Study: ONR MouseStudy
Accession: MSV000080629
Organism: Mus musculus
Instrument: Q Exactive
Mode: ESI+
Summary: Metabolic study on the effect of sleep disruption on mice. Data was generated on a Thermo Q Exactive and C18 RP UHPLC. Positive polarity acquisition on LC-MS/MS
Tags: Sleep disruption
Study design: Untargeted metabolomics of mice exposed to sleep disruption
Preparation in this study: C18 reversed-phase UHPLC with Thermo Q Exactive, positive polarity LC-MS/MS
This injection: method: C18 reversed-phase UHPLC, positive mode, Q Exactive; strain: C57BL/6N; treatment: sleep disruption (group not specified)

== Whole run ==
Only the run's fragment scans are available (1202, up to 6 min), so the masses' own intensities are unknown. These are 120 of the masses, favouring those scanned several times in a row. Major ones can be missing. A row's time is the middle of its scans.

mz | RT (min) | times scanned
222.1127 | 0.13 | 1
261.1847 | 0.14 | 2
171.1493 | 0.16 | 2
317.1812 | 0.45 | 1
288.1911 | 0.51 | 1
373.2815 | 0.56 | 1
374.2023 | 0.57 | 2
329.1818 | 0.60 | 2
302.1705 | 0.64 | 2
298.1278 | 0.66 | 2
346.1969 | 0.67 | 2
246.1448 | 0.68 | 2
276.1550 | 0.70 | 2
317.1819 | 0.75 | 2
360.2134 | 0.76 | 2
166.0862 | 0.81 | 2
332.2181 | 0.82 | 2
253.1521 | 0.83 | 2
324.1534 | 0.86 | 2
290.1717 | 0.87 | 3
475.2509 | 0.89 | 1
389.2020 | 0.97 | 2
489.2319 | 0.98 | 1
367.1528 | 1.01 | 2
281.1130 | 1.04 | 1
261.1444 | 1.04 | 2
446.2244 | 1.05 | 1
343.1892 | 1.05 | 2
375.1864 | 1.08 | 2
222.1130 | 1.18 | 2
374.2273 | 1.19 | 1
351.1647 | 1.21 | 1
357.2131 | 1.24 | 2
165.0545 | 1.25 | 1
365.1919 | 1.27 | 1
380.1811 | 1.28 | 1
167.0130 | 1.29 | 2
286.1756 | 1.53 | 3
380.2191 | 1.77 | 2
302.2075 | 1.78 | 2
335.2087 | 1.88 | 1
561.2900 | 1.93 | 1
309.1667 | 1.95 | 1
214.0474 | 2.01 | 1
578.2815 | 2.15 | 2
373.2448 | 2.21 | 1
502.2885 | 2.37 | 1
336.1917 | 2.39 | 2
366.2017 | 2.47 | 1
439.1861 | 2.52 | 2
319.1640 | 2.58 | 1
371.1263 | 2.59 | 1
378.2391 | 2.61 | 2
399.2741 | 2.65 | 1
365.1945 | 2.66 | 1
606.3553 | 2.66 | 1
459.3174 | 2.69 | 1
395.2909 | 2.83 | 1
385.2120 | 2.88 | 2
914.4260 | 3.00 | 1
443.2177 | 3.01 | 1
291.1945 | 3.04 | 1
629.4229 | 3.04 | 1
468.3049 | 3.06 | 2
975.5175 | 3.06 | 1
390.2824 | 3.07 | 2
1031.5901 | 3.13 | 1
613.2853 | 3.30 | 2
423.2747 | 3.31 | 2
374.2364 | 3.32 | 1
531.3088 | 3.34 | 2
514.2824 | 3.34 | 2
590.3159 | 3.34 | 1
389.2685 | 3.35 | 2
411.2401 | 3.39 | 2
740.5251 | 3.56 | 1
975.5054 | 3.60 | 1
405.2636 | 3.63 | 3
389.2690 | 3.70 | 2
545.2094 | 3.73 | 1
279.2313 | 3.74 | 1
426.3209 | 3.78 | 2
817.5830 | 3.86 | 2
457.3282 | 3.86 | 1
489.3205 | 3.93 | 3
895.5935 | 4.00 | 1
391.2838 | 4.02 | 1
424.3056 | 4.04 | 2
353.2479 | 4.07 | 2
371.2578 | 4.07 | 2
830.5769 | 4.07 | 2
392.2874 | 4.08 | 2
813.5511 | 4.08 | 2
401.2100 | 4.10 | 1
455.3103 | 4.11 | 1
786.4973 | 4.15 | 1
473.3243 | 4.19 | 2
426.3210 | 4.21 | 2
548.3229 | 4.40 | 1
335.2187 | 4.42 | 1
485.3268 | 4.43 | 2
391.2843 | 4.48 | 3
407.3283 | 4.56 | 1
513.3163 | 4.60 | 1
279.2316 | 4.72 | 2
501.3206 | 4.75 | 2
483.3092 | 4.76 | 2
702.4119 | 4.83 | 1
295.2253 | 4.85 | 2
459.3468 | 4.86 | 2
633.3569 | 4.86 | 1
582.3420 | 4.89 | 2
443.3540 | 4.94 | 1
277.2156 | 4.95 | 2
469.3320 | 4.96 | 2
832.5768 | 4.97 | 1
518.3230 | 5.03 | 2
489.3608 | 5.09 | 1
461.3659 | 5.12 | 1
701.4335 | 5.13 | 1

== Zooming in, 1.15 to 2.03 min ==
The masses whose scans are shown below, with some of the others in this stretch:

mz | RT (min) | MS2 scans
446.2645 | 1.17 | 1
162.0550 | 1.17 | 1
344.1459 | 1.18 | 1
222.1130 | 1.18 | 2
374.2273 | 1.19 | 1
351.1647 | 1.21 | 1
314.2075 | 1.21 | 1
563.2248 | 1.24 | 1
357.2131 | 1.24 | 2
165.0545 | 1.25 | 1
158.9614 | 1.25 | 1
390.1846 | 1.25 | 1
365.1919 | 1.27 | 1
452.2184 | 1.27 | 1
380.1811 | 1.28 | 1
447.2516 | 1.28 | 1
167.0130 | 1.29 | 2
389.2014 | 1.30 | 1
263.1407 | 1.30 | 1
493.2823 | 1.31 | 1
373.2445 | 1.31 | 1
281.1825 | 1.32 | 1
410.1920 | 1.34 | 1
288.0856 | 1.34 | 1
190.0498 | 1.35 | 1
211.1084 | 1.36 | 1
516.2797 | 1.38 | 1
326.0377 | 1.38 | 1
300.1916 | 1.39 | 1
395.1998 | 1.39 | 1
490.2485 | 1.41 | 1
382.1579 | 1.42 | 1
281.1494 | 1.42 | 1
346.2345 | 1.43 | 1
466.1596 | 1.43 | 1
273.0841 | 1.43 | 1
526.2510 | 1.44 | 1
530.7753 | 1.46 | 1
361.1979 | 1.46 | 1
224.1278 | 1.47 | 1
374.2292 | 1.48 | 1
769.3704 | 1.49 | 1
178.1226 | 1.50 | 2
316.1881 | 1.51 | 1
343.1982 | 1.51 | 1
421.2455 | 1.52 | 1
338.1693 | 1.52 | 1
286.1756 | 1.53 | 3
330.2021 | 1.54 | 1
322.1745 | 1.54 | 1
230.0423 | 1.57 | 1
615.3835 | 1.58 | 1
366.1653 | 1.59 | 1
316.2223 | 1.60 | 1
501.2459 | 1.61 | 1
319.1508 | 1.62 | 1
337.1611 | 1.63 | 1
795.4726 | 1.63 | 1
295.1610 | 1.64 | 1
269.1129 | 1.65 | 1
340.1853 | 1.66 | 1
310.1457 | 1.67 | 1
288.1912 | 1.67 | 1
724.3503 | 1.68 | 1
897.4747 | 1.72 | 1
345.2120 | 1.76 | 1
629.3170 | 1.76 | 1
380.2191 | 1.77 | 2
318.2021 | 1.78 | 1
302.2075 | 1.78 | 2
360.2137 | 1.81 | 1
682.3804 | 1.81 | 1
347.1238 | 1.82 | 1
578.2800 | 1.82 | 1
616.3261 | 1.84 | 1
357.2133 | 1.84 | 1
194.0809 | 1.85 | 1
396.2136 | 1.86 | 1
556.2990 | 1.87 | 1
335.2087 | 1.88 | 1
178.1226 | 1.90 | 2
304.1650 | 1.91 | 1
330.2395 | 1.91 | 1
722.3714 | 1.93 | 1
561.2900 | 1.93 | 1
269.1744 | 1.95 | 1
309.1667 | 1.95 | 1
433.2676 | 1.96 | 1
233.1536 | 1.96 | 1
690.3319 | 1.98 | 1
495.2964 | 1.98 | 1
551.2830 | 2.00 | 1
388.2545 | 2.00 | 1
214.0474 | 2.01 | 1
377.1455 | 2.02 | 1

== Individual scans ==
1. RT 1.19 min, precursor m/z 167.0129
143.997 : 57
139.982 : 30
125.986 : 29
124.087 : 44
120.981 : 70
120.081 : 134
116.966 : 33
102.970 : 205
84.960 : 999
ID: Likely calcium adduct ion: CaC5H7N2O2+. Estimated probability 0.86.

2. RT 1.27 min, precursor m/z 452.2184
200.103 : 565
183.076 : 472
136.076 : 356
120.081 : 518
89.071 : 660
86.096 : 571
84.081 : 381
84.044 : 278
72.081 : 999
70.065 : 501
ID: Candidate ion formulas, none certain: C25H30N3O5+ 0.23. Low-mass fragments fit 120.081 C8H10N+, 89.071 C3H9N2O+, 86.096 C5H12N+, 84.081 C5H10N+, 84.044 C4H6NO+, 72.081 C4H10N+, 70.065 C4H8N+. Often a marker: 120.081 (phenylalanine immonium), 86.096 (leucine or isoleucine immonium), 84.081 (lysine or pipecolate immonium); isomers are possible.

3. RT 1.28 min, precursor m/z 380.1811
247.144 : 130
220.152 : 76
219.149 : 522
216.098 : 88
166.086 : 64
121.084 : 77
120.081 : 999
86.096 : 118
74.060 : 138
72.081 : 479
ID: [M+H]+ of C18H25N3O6; probably Val-Phe-Asp, CC(C)C(N)C(=O)NC(Cc1ccccc1)C(=O)NC(CC(=O)O)C(=O)O or a near isomer. Estimated probability 0.70.
Peak assignments:
m/z 247.144 C14H19N2O2+
m/z 219.149 C13H19N2O+
m/z 216.098 C8H14N3O4+
m/z 166.086 C9H12NO2+
m/z 120.081 C8H10N+
m/z 86.096 C5H12N+
m/z 74.060 C3H8NO+
m/z 72.081 C4H10N+

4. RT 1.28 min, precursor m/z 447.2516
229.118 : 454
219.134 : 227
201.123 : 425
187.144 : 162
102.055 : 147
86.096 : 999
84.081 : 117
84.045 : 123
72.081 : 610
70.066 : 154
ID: Candidate ion formulas, none certain: C21H39N2O6S+ 0.26. Low-mass fragments fit 102.055 C4H8NO2+, 86.096 C5H12N+, 84.081 C5H10N+, 84.045 C4H6NO+, 72.081 C4H10N+, 70.066 C4H8N+. Often a marker: 86.096 (leucine or isoleucine immonium), 70.066 (proline immonium); isomers are possible.

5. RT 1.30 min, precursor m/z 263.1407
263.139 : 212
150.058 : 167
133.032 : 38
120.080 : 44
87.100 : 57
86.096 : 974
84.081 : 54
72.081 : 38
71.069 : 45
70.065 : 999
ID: Ion C11H23N2O3S+, likely [M+H]+ of C11H22N2O3S; structure open. Estimated probability 0.93. Class: Carboxylic acids and derivatives.
Candidates for C11H22N2O3S [M+H]+, with the chance of each:
Leu-met, CSCCC(NC(=O)C(N)CC(C)C)C(=O)O (0.17)
H-Ile-Met-OH, CCC(C)C(N)C(=O)NC(CCSC)C(=O)O (0.07)
other (0.76)
Peak assignments:
m/z 150.058 C5H12NO2S+
m/z 120.080 C8H10N+
m/z 86.096 C5H12N+
m/z 84.081 C5H10N+
m/z 70.065 C4H8N+

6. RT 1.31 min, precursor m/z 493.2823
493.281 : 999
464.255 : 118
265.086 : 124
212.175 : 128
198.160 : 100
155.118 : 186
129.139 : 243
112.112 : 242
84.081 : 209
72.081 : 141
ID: [M+H]+ of C28H36N4O4; a weak lead is O=C1C2c3cc(ccc3OC2c2ccc(O)cc2)C2CC(O)=NCCCN1CCCCNCCCN2 or something close to it. Estimated probability 0.52. Class: 2-arylbenzofuran flavonoids.
Candidates for C28H36N4O4 [M+H]+, with the chance of each:
O=C1C2c3cc(ccc3OC2c2ccc(O)cc2)C2CC(O)=NCCCN1CCCCNCCCN2 (0.36)
O=C1CC2NCCCNCCCCN(CCCN1)C(=O)C1c3c(cccc32)OC1c1ccc(O)cc1 (0.12)
O=C1CC2NCCCNCCCCN(CCCN1)C(=O)C=Cc1ccc(O)c(c1)Oc1ccc2cc1 (0.09)
O=C1CC2NCCCCNCCCN(CCCN1)C(=O)C1c3cc2ccc3OC1c1ccc(O)cc1 (0.06)
other (0.37)
Peak assignments:
m/z 493.281 precursor
m/z 464.255 C27H34N3O4+ (CH3N lost)
m/z 265.086 C17H13O3+
m/z 212.175 C11H22N3O+
m/z 198.160 C10H20N3O+
m/z 155.118 C8H15N2O+
m/z 129.139 C7H17N2+
m/z 112.112 C7H14N+
m/z 84.081 C5H10N+
m/z 72.081 C4H10N+

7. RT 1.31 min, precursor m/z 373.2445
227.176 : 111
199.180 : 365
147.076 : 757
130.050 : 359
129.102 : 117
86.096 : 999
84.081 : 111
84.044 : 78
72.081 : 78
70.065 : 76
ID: [M+H]+ of C17H32N4O5; a weak lead is Ile-Ile-Gln, CCC(C)C(N)C(=O)NC(C(=O)NC(CCC(N)=O)C(=O)O)C(C)CC or something close to it. Estimated probability 0.52. Class: Polypeptides.
Candidates for C17H32N4O5 [M+H]+, with the chance of each:
Ile-Ile-Gln, CCC(C)C(N)C(=O)NC(C(=O)NC(CCC(N)=O)C(=O)O)C(C)CC (0.12)
Ile-Leu-Gln, CCC(C)C(N)C(=O)NC(CC(C)C)C(=O)NC(CCC(N)=O)C(=O)O (0.04)
Leu-Leu-Gln, CC(C)CC(N)C(=O)NC(CC(C)C)C(=O)NC(CCC(N)=O)C(=O)O (0.03)
other (0.81)
Peak assignments:
m/z 227.176 C12H23N2O2+
m/z 199.180 C11H23N2O+
m/z 147.076 C5H11N2O3+
m/z 130.050 C5H8NO3+
m/z 129.102 C6H13N2O+
m/z 86.096 C5H12N+
m/z 84.081 C5H10N+
m/z 84.044 C4H6NO+
m/z 72.081 C4H10N+
m/z 70.065 C4H8N+

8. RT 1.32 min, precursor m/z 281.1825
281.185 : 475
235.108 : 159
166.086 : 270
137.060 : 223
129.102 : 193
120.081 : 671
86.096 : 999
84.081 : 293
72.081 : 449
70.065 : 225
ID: Candidate ion formulas, none certain: C10H25N4O5+ 0.54. Top candidate: [M+H]+ of C10H24N4O5. If C10H25N4O5+: peaks explained: 166.086 C9H12NO2+, 137.060 C8H9O2+, 129.102 C6H13N2O+, 120.081 C8H10N+, 86.096 C5H12N+, 84.081 C5H10N+, 72.081 C4H10N+, 70.065 C4H8N+.

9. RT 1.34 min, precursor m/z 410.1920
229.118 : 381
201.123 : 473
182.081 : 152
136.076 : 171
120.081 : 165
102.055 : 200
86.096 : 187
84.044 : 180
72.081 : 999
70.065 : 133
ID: Ion C19H28N3O7+, likely [M+H]+ of C19H27N3O7; structure open. Estimated probability 1.00.
Candidates for C19H27N3O7 [M+H]+, with the chance of each:
Val-Glu-Tyr, CC(C)C(N)C(=O)NC(CCC(=O)O)C(=O)NC(Cc1ccc(O)cc1)C(=O)O (0.15)
Glu-Val-Tyr, CC(C)C(NC(=O)C(N)CCC(=O)O)C(=O)NC(Cc1ccc(O)cc1)C(=O)O (0.09)
other (0.76)
Peak assignments:
m/z 229.118 C10H17N2O4+
m/z 201.123 C9H17N2O3+
m/z 182.081 C9H12NO3+
m/z 136.076 C8H10NO+
m/z 120.081 C8H10N+
m/z 102.055 C4H8NO2+
m/z 86.096 C5H12N+
m/z 84.044 C4H6NO+
m/z 72.081 C4H10N+
m/z 70.065 C4H8N+

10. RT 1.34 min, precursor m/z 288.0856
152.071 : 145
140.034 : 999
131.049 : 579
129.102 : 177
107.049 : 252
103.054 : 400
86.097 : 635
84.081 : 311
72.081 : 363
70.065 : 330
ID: Ion C15H14NO5+, likely [M+H]+ of C15H13NO5; structure open. Estimated probability 0.75.
Candidates for C15H13NO5 [M+H]+, with the chance of each:
O=C(OC(Cc1ccccc1)C(=O)O)c1cccnc1O (in silico) (0.17)
other (0.83)
Peak assignments:
m/z 152.071 C8H10NO2+
m/z 140.034 C6H6NO3+
m/z 131.049 C9H7O+
m/z 107.049 C7H7O+
m/z 103.054 C8H7+
m/z 70.065 C4H8N+

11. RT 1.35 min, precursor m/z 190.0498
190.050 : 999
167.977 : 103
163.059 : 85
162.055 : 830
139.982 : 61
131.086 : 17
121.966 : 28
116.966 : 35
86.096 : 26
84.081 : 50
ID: [M+H]+ of C10H7NO3; best candidate, uncertain: Kynurenic acid, O=C(O)c1cc(=O)c2ccccc2[nH]1. Estimated probability 0.61. Class: Quinolines and derivatives.
Candidates for C10H7NO3 [M+H]+, with the chance of each:
Kynurenic acid, O=C(O)c1cc(=O)c2ccccc2[nH]1 (0.61)
other (0.39)
Peak assignments:
m/z 190.050 precursor
m/z 162.055 C9H8NO2+ (CO lost)

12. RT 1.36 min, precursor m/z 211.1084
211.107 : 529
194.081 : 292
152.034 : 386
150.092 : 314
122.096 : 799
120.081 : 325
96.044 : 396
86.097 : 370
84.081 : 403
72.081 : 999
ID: Ion C10H15N2O3+, likely [M+H]+ of C10H14N2O3; structure open. Estimated probability 0.88.
Candidates for C10H14N2O3 [M+H]+, with the chance of each:
NCCCCn1c(C=O)ccc1C(=O)O (in silico) (0.12)
other (0.88)
Peak assignments:
m/z 211.107 precursor
m/z 194.081 C10H12NO3+ (NH3 lost)
m/z 152.034 C7H6NO3+ (C3H9N lost)
m/z 150.092 C9H12NO+ (CH3NO2 lost)
m/z 122.096 C8H12N+ (C2H3NO3 lost)
m/z 120.081 C8H10N+ (C2H5NO3 lost)
m/z 96.044 C5H6NO+
m/z 86.097 C5H12N+
m/z 84.081 C5H10N+
m/z 72.081 C4H10N+

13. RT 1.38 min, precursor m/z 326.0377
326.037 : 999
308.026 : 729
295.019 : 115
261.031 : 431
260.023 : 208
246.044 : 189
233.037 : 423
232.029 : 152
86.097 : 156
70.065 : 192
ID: Likely Urothion, CSc1c(C(O)CO)sc2nc3nc(N)[nH]c(=O)c3nc12 (C11H11N5O3S2, [M+H]+). Estimated probability 0.77. Class: Pteridines and derivatives.
Candidates for C11H11N5O3S2 [M+H]+, with the chance of each:
Urothion, CSc1c(C(O)CO)sc2nc3nc(N)[nH]c(=O)c3nc12 (0.77)
other (0.23)
Peak assignments:
m/z 326.037 precursor
m/z 308.026 C11H10N5O2S2+ (H2O lost)
m/z 295.019 C10H9N5O2S2+•
m/z 261.031 C10H7N5O2S+•
m/z 260.023 C10H6N5O2S+
m/z 246.044 C10H8N5OS+ (CH4O2S lost)
m/z 232.029 C9H6N5OS+ (C2H6O2S lost)
m/z 70.065 C4H8N+

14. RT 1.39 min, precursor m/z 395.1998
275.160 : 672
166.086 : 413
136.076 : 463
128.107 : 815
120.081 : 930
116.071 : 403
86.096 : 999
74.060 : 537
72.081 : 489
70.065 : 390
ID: Best ion formula, uncertain: C19H28N3O6+. What was isolated is the M+1 isotope of that ion. Estimated probability 0.51.

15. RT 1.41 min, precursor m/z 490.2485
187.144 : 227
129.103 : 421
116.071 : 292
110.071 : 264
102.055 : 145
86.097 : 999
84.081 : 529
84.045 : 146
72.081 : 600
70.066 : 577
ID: Best ion formula, uncertain: C20H36N5O9+. Estimated probability 0.53.
Peak assignments:
m/z 187.144 C9H19N2O2+
m/z 129.103 C6H13N2O+
m/z 116.071 C5H10NO2+
m/z 110.071 C5H8N3+
m/z 102.055 C4H8NO2+
m/z 86.097 C5H12N+
m/z 84.081 C5H10N+
m/z 84.045 C4H6NO+
m/z 72.081 C4H10N+
m/z 70.066 C4H8N+

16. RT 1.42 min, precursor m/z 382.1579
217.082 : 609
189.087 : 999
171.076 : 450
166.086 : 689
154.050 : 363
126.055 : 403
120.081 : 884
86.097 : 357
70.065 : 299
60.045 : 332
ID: Ion C17H24N3O7+, likely [M+H]+ of C17H23N3O7; structure open. Estimated probability 0.98. Class: Polypeptides.
Candidates for C17H23N3O7 [M+H]+, with the chance of each:
Thr-Asp-Phe, CC(O)C(N)C(=O)NC(CC(=O)O)C(=O)NC(Cc1ccccc1)C(=O)O (0.13)
Asp-Thr-Phe, CC(O)C(NC(=O)C(N)CC(=O)O)C(=O)NC(Cc1ccccc1)C(=O)O (0.05)
other (0.82)
Peak assignments:
m/z 217.082 C8H13N2O5+
m/z 189.087 C7H13N2O4+
m/z 171.076 C7H11N2O3+
m/z 166.086 C9H12NO2+
m/z 154.050 C7H8NO3+
m/z 126.055 C6H8NO2+
m/z 120.081 C8H10N+
m/z 86.097 C5H12N+
m/z 70.065 C4H8N+
m/z 60.045 C2H6NO+

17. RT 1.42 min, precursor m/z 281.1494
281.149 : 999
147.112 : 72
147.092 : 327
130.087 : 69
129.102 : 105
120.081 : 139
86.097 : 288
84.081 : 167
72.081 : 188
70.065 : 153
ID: Best ion formula, uncertain: C14H21N2O4+. Estimated probability 0.82.
Peak assignments:
m/z 281.149 precursor
m/z 147.112 C6H15N2O2+
m/z 147.092 C9H11N2+
m/z 130.087 C6H12NO2+
m/z 129.102 C6H13N2O+
m/z 120.081 C8H10N+
m/z 86.097 C5H12N+
m/z 84.081 C5H10N+
m/z 72.081 C4H10N+
m/z 70.065 C4H8N+

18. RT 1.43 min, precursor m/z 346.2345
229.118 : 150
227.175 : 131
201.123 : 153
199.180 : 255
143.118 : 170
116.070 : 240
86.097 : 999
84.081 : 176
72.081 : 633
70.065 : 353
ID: [M+H]+ of C16H31N3O5; a weak lead is Leu-Thr-Ile, CCC(C)C(NC(=O)C(NC(=O)C(N)CC(C)C)C(C)O)C(=O)O or something close to it. Estimated probability 0.51. Class: Polypeptides.
Peak assignments:
m/z 229.118 C10H17N2O4+
m/z 227.175 C12H23N2O2+
m/z 201.123 C9H17N2O3+
m/z 199.180 C11H23N2O+
m/z 143.118 C7H15N2O+
m/z 116.070 C5H10NO2+
m/z 86.097 C5H12N+
m/z 84.081 C5H10N+
m/z 72.081 C4H10N+
m/z 70.065 C4H8N+

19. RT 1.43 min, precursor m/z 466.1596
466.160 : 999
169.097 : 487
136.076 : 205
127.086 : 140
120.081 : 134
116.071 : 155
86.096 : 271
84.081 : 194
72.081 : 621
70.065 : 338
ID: Candidate ion formulas, none certain: C24H24N3O7+ 0.53. Top candidate: [M+H]+ of C24H23N3O7. If C24H24N3O7+: assigned ions: 169.097 C8H13N2O2+, 136.076 C8H10NO+, 127.086 C6H11N2O+, 120.081 C8H10N+, 116.071 C5H10NO2+, 86.096 C5H12N+, 84.081 C5H10N+, 72.081 C4H10N+, 70.065 C4H8N+.

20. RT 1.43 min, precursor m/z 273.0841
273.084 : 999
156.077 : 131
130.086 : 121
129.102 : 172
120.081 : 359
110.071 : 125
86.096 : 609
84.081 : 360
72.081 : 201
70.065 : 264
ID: Low-mass fragments fit 120.081 C8H10N+, 86.096 C5H12N+, 84.081 C5H10N+, 72.081 C4H10N+, 70.065 C4H8N+. Often a marker: 120.081 (phenylalanine immonium), 86.096 (leucine or isoleucine immonium), 84.081 (lysine or pipecolate immonium); isomers are possible.

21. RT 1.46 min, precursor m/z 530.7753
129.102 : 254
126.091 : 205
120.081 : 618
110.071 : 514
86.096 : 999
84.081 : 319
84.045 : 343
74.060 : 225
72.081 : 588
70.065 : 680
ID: Low-mass fragments fit 120.081 C8H10N+, 86.096 C5H12N+, 84.081 C5H10N+, 84.045 C4H6NO+, 74.060 C3H8NO+, 72.081 C4H10N+, 70.065 C4H8N+. Often a marker: 120.081 (phenylalanine immonium), 86.096 (leucine or isoleucine immonium), 84.081 (lysine or pipecolate immonium); isomers are possible.

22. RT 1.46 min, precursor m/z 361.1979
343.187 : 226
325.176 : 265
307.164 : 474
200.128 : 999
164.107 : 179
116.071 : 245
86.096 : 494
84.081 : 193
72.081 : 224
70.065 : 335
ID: Ion C16H29N2O7+, likely [M+H]+ of C16H28N2O7; structure open. Estimated probability 0.87. Class: Carboxylic acids and derivatives.
Peak assignments:
m/z 343.187 C16H27N2O6+ (H2O lost)
m/z 325.176 C16H25N2O5+ (2 H2O lost)
m/z 307.164 C16H23N2O4+ (3 H2O lost)
m/z 200.128 C10H18NO3+
m/z 164.107 C10H14NO+
m/z 116.071 C5H10NO2+
m/z 86.096 C5H12N+
m/z 84.081 C5H10N+
m/z 72.081 C4H10N+
m/z 70.065 C4H8N+

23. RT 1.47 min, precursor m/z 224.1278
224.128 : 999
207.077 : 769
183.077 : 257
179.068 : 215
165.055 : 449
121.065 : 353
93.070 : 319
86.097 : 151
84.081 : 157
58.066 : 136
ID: Best ion formula, uncertain: C12H18NO3+. Estimated probability 0.54.
Peak assignments:
m/z 224.128 precursor
m/z 165.055 C9H9O3+ (C3H9N lost)
m/z 121.065 C8H9O+
m/z 93.070 C7H9+
m/z 86.097 C5H12N+
m/z 84.081 C5H10N+
m/z 58.066 C3H8N+

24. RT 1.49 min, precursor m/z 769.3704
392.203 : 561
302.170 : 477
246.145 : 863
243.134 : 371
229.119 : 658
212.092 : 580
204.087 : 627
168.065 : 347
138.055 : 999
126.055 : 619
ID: No confident match or formula.

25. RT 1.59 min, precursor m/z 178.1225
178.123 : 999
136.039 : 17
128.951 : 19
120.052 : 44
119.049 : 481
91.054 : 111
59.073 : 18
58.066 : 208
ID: Ion formula C11H16NO+; adduct and structure open. Estimated probability 1.00.
Candidates for C11H16NO [M]+, with the chance of each:
(3-formylphenyl)methyl-trimethylazanium, C[N+](C)(C)Cc1cccc(C=O)c1 (0.34)
(2-formylphenyl)methyl-trimethylazanium, C[N+](C)(C)Cc1ccccc1C=O (0.27)
trimethyl(phenacyl)azanium, C[N+](C)(C)CC(=O)c1ccccc1 (0.16)
(4-formylphenyl)methyl-trimethylazanium, C[N+](C)(C)Cc1ccc(C=O)cc1 (0.04)
other (0.19)
Peak assignments:
m/z 178.123 precursor
m/z 119.049 C8H7O+ (C3H9N lost)
m/z 91.054 C7H7+ (C4H9NO lost)
m/z 58.066 C3H8N+

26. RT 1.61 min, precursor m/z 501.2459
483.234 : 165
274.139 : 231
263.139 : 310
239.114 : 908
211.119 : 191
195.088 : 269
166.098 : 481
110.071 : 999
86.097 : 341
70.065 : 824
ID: Ion C24H33N6O6+, likely [M+H]+ of C24H32N6O6; structure open. Estimated probability 0.99.
Candidates for C24H32N6O6 [M+H]+, with the chance of each:
CC(O)C(NC(=O)C(N)Cc1cnc[nH]1)C(=O)N1CCCC1C(=O)NC(Cc1ccccc1)C(=O)O (in silico) (0.21)
other (0.79)
Peak assignments:
m/z 483.234 C24H31N6O5+ (H2O lost)
m/z 274.139 C11H20N3O5+
m/z 263.139 C14H19N2O3+
m/z 239.114 C10H15N4O3+
m/z 195.088 C8H11N4O2+
m/z 166.098 C8H12N3O+
m/z 110.071 C5H8N3+
m/z 86.097 C5H12N+
m/z 70.065 C4H8N+

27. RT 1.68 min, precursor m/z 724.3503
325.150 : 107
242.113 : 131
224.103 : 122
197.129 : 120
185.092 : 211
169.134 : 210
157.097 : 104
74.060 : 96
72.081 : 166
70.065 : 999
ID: Ion formula C32H50N7O12+; adduct and structure open. Estimated probability 0.95. Class: Polypeptides.
Peak assignments:
m/z 242.113 C10H16N3O4+
m/z 224.103 C10H14N3O3+
m/z 197.129 C10H17N2O2+
m/z 185.092 C8H13N2O3+
m/z 169.134 C9H17N2O+
m/z 157.097 C7H13N2O2+
m/z 74.060 C3H8NO+
m/z 72.081 C4H10N+
m/z 70.065 C4H8N+

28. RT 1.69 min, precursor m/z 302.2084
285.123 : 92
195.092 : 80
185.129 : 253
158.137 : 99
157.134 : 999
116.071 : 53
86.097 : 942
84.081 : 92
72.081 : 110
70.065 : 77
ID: Ion C14H28N3O4+, likely [M+H]+ of C14H27N3O4; structure open. Estimated probability 0.99.
Candidates for C14H27N3O4 [M+H]+, with the chance of each:
Ala-Ile-Val, CCC(C)C(NC(=O)C(C)N)C(=O)NC(C(=O)O)C(C)C (0.11)
Ala-Leu-Val, CC(C)CC(NC(=O)C(C)N)C(=O)NC(C(=O)O)C(C)C (0.05)
other (0.84)
Peak assignments:
m/z 185.129 C9H17N2O2+
m/z 157.134 C8H17N2O+
m/z 116.071 C5H10NO2+
m/z 86.097 C5H12N+
m/z 84.081 C5H10N+
m/z 72.081 C4H10N+
m/z 70.065 C4H8N+

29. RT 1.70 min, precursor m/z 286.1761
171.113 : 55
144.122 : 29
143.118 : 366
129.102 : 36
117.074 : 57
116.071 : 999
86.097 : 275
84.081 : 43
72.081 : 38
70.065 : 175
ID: [M+H]+ of C13H23N3O4; a weak lead is Ala-Val-Pro, CC(N)C(=O)NC(C(=O)N1CCCC1C(=O)O)C(C)C or something close to it. Estimated probability 0.51.
Peak assignments:
m/z 171.113 C8H15N2O2+
m/z 143.118 C7H15N2O+
m/z 116.071 C5H10NO2+
m/z 86.097 C5H12N+
m/z 84.081 C5H10N+
m/z 70.065 C4H8N+

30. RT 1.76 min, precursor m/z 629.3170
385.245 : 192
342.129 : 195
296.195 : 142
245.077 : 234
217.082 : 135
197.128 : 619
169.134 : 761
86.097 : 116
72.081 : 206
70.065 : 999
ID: Ion C27H45N6O11+, likely [M+H]+ of C27H44N6O11; structure open. Estimated probability 0.98. Class: Polypeptides.
Candidates for C27H44N6O11 [M+H]+, with the chance of each:
CC(NC(=O)C(NC(=O)C(NC(=O)C1CCCN1C(=O)C(CCC(=O)O)NC(=O)C(N)CC(=O)O)C(C)C)C(C)C)C(=O)O (in silico) (0.13)
other (0.87)
Peak assignments:
m/z 245.077 C9H13N2O6+
m/z 197.128 C10H17N2O2+
m/z 169.134 C9H17N2O+
m/z 86.097 C5H12N+
m/z 72.081 C4H10N+
m/z 70.065 C4H8N+

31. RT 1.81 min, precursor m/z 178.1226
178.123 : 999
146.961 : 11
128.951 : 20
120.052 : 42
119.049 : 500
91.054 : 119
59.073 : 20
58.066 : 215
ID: Ion formula C11H16NO+; adduct and structure open. Estimated probability 1.00. Class: Benzene and substituted derivatives.
Candidates for C11H16NO [M]+, with the chance of each:
(3-formylphenyl)methyl-trimethylazanium, C[N+](C)(C)Cc1cccc(C=O)c1 (0.34)
(2-formylphenyl)methyl-trimethylazanium, C[N+](C)(C)Cc1ccccc1C=O (0.27)
trimethyl(phenacyl)azanium, C[N+](C)(C)CC(=O)c1ccccc1 (0.16)
(4-formylphenyl)methyl-trimethylazanium, C[N+](C)(C)Cc1ccc(C=O)cc1 (0.04)
other (0.19)
Peak assignments:
m/z 178.123 precursor
m/z 119.049 C8H7O+ (C3H9N lost)
m/z 91.054 C7H7+ (C4H9NO lost)
m/z 58.066 C3H8N+

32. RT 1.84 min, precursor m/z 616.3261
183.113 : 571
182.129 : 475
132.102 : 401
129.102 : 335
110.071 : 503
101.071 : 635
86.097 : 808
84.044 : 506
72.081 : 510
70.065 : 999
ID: Ion C26H46N7O10+, likely [M+H]+ of C26H45N7O10; structure open. Estimated probability 0.96. Class: Carboxylic acids and derivatives.
Peak assignments:
m/z 183.113 C9H15N2O2+
m/z 182.129 C9H16N3O+
m/z 132.102 C6H14NO2+
m/z 129.102 C6H13N2O+
m/z 110.071 C5H8N3+
m/z 101.071 C4H9N2O+
m/z 86.097 C5H12N+
m/z 84.044 C4H6NO+
m/z 72.081 C4H10N+
m/z 70.065 C4H8N+

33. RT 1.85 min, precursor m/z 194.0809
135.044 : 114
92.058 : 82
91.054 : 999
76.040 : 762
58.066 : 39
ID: C10H11NO3, seen as [M+H]+; assigned to Phenylacetylglycine, O=C(O)CNC(=O)Cc1ccccc1. Estimated probability 0.93. Class: Carboxylic acids and derivatives.
Candidates for C10H11NO3 [M+H]+, with the chance of each:
Phenylacetylglycine, O=C(O)CNC(=O)Cc1ccccc1 (0.93)
other (0.07)
Peak assignments:
m/z 135.044 C8H7O2+ (C2H5NO lost)
m/z 91.054 C7H7+ benzyl/tropylium
m/z 76.040 C2H6NO2+

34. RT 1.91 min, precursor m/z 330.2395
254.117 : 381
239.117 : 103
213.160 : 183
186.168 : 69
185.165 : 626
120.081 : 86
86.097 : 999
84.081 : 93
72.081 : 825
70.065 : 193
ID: Ion C16H32N3O4+, likely [M+H]+ of C16H31N3O4; structure open. Estimated probability 0.98.
Peak assignments:
m/z 213.160 C11H21N2O2+
m/z 185.165 C10H21N2O+
m/z 120.081 C8H10N+
m/z 86.097 C5H12N+
m/z 84.081 C5H10N+
m/z 72.081 C4H10N+
m/z 70.065 C4H8N+

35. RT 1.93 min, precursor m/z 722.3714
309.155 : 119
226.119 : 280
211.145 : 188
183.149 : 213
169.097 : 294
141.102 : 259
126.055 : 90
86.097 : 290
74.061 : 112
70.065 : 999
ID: Ion formula C33H52N7O11+; adduct and structure open. Estimated probability 0.93.
Peak assignments:
m/z 226.119 C10H16N3O3+
m/z 211.145 C11H19N2O2+
m/z 183.149 C10H19N2O+
m/z 169.097 C8H13N2O2+
m/z 141.102 C7H13N2O+
m/z 126.055 C6H8NO2+
m/z 86.097 C5H12N+
m/z 74.061 C3H8NO+
m/z 70.065 C4H8N+

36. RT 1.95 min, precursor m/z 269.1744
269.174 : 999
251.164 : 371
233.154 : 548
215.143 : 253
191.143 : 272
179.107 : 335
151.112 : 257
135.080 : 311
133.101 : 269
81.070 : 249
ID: Ion C15H25O4+, likely [M+H]+ of C15H24O4; structure open. Estimated probability 0.89.
Candidates for C15H24O4 [M+H]+, with the chance of each:
Deoxydihydro-artemisinin, CC1CCC2C(C)C(O)OC3OC4(C)CCC1C32O4 (0.10)
CC1CCC2C(C)COC3OC4(C)CCC1C32OO4 (0.03)
other (0.87)
Peak assignments:
m/z 269.174 precursor
m/z 251.164 C15H23O3+ (H2O lost)
m/z 233.154 C15H21O2+ (2 H2O lost)
m/z 215.143 C15H19O+ (3 H2O lost)
m/z 191.143 C13H19O+ (C2H6O3 lost)
m/z 179.107 C11H15O2+ (C4H10O2 lost)
m/z 151.112 C10H15O+
m/z 135.080 C9H11O+
m/z 133.101 C10H13+
m/z 81.070 C6H9+

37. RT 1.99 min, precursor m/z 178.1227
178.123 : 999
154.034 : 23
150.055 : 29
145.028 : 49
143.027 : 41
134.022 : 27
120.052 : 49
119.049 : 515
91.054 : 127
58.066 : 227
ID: Ion formula C11H16NO+; adduct and structure open. Estimated probability 1.00.
Candidates for C11H16NO [M]+, with the chance of each:
(3-formylphenyl)methyl-trimethylazanium, C[N+](C)(C)Cc1cccc(C=O)c1 (0.34)
(2-formylphenyl)methyl-trimethylazanium, C[N+](C)(C)Cc1ccccc1C=O (0.27)
trimethyl(phenacyl)azanium, C[N+](C)(C)CC(=O)c1ccccc1 (0.16)
(4-formylphenyl)methyl-trimethylazanium, C[N+](C)(C)Cc1ccc(C=O)cc1 (0.04)
other (0.19)
Peak assignments:
m/z 178.123 precursor
m/z 119.049 C8H7O+ (C3H9N lost)
m/z 91.054 C7H7+ (C4H9NO lost)
m/z 58.066 C3H8N+

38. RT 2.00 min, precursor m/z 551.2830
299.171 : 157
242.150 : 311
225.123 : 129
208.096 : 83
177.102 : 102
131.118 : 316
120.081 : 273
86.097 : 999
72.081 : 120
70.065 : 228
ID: Ion C25H39N6O8+, likely [M+H]+ of C25H38N6O8; structure open. Estimated probability 0.98. Class: Polypeptides.
Candidates for C25H38N6O8 [M+H]+, with the chance of each:
CC(C)CC(N)C(=O)NC(CCC(N)=O)C(=O)NCC(=O)NC(Cc1ccccc1)C(=O)NC(CO)C(=O)O (in silico) (0.21)
other (0.79)
Peak assignments:
m/z 242.150 C11H20N3O3+
m/z 225.123 C11H17N2O3+
m/z 208.096 C11H14NO3+
m/z 177.102 C10H13N2O+
m/z 131.118 C6H15N2O+
m/z 120.081 C8H10N+
m/z 86.097 C5H12N+
m/z 72.081 C4H10N+
m/z 70.065 C4H8N+

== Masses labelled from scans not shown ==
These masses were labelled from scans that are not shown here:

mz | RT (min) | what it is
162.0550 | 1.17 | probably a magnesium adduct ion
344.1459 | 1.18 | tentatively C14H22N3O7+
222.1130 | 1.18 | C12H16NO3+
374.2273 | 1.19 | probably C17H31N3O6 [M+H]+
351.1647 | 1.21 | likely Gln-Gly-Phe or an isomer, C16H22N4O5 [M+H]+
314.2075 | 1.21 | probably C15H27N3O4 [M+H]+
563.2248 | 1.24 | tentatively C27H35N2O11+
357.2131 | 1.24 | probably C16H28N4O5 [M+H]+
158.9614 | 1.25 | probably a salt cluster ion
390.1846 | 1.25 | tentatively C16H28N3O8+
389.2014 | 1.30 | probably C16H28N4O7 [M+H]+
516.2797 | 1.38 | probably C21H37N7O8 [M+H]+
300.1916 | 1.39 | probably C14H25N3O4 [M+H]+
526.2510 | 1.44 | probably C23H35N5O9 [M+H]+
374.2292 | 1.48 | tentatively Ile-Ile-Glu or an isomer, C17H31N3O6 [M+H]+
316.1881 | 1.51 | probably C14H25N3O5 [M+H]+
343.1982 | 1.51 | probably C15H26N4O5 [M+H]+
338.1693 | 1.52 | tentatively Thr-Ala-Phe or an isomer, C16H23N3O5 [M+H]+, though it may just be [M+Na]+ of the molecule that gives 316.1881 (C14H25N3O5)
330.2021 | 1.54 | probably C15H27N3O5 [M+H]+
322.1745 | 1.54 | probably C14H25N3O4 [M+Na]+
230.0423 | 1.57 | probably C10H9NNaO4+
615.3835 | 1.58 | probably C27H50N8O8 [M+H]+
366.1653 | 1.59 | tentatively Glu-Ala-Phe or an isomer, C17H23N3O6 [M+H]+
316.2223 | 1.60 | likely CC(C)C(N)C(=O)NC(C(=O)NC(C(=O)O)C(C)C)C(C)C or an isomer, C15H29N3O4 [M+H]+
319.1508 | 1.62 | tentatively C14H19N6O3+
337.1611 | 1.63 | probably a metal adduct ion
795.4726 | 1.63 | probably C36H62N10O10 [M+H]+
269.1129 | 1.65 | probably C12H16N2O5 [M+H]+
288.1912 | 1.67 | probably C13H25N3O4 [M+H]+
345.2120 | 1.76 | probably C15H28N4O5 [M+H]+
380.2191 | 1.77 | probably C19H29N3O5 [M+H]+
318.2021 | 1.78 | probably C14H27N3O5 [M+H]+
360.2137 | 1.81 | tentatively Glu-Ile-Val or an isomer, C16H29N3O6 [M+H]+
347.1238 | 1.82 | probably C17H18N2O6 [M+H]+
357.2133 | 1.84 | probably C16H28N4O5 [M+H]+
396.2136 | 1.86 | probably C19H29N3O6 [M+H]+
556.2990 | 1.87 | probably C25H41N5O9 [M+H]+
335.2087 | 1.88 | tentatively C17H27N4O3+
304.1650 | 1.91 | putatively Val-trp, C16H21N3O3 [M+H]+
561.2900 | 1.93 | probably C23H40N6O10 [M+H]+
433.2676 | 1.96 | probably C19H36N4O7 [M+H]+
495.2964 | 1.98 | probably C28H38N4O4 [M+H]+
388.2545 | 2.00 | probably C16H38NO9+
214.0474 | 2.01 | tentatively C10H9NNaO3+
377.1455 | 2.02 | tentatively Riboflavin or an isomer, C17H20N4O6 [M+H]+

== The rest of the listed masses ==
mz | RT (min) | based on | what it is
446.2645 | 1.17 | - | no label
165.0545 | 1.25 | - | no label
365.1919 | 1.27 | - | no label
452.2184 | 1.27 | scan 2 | no label
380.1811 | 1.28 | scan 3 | likely Val-Phe-Asp or an isomer, C18H25N3O6 [M+H]+
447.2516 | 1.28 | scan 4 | no label
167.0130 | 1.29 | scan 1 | probably a calcium adduct ion
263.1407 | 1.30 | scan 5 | probably C11H22N2O3S [M+H]+
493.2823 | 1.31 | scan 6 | tentatively O=C1C2c3cc(ccc3OC2c2ccc(O)cc2)C2CC(O)=NCCCN1CCCCNCCCN2 or an isomer, C28H36N4O4 [M+H]+
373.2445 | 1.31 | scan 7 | tentatively Ile-Ile-Gln or an isomer, C17H32N4O5 [M+H]+
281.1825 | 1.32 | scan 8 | no label
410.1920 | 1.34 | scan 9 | probably C19H27N3O7 [M+H]+
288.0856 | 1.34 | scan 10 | probably C15H13NO5 [M+H]+
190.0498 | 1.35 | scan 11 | tentatively Kynurenic acid, C10H7NO3 [M+H]+
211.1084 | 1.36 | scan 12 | probably C10H14N2O3 [M+H]+
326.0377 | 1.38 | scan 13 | likely Urothion, C11H11N5O3S2 [M+H]+
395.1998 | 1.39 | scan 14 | perhaps an isotope peak of C19H28N3O6+
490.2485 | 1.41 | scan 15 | tentatively C20H36N5O9+
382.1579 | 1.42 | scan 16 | probably C17H23N3O7 [M+H]+
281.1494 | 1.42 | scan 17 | tentatively C14H21N2O4+
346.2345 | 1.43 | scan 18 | tentatively Leu-Thr-Ile or an isomer, C16H31N3O5 [M+H]+
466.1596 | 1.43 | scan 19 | no label
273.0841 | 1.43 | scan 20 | no label
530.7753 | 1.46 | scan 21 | no label
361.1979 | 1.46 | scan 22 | probably C16H28N2O7 [M+H]+
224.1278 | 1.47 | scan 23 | tentatively C12H18NO3+
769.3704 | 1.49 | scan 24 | no label
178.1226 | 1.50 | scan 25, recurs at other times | C11H16NO+ (perhaps background, or a peak's tail)
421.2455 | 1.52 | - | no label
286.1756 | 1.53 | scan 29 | tentatively Ala-Val-Pro or an isomer, C13H23N3O4 [M+H]+
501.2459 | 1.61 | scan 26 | probably C24H32N6O6 [M+H]+
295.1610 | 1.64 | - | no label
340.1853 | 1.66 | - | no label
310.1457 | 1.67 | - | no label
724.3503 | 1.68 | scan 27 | C32H50N7O12+
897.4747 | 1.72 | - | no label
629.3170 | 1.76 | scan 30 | probably C27H44N6O11 [M+H]+
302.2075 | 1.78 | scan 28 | probably C14H27N3O4 [M+H]+
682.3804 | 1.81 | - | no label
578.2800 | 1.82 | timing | probably [M+Na]+ of the molecule that gives 556.2990 (C25H41N5O9)
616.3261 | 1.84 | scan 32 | probably C26H45N7O10 [M+H]+
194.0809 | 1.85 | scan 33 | Phenylacetylglycine, C10H11NO3 [M+H]+
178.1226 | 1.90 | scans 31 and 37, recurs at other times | C11H16NO+ (perhaps background, or a peak's tail)
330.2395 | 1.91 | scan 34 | probably C16H31N3O4 [M+H]+
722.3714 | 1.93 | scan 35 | C33H52N7O11+
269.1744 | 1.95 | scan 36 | probably C15H24O4 [M+H]+
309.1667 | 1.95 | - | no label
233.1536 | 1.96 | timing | probably [M+H-2H2O]+ of the molecule that gives 269.1744 (C15H24O4)
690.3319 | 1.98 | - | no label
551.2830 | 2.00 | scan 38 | probably C25H38N6O8 [M+H]+

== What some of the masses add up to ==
- At 1.87 min, 2 masses probably come from one molecule, C25H41N5O9: 556.2990 [M+H]+ and 578.2800 [M+Na]+.
- At 1.95 min, 2 masses probably come from one molecule, C15H24O4: 269.1744 [M+H]+ and 233.1536 [M+H-2H2O]+.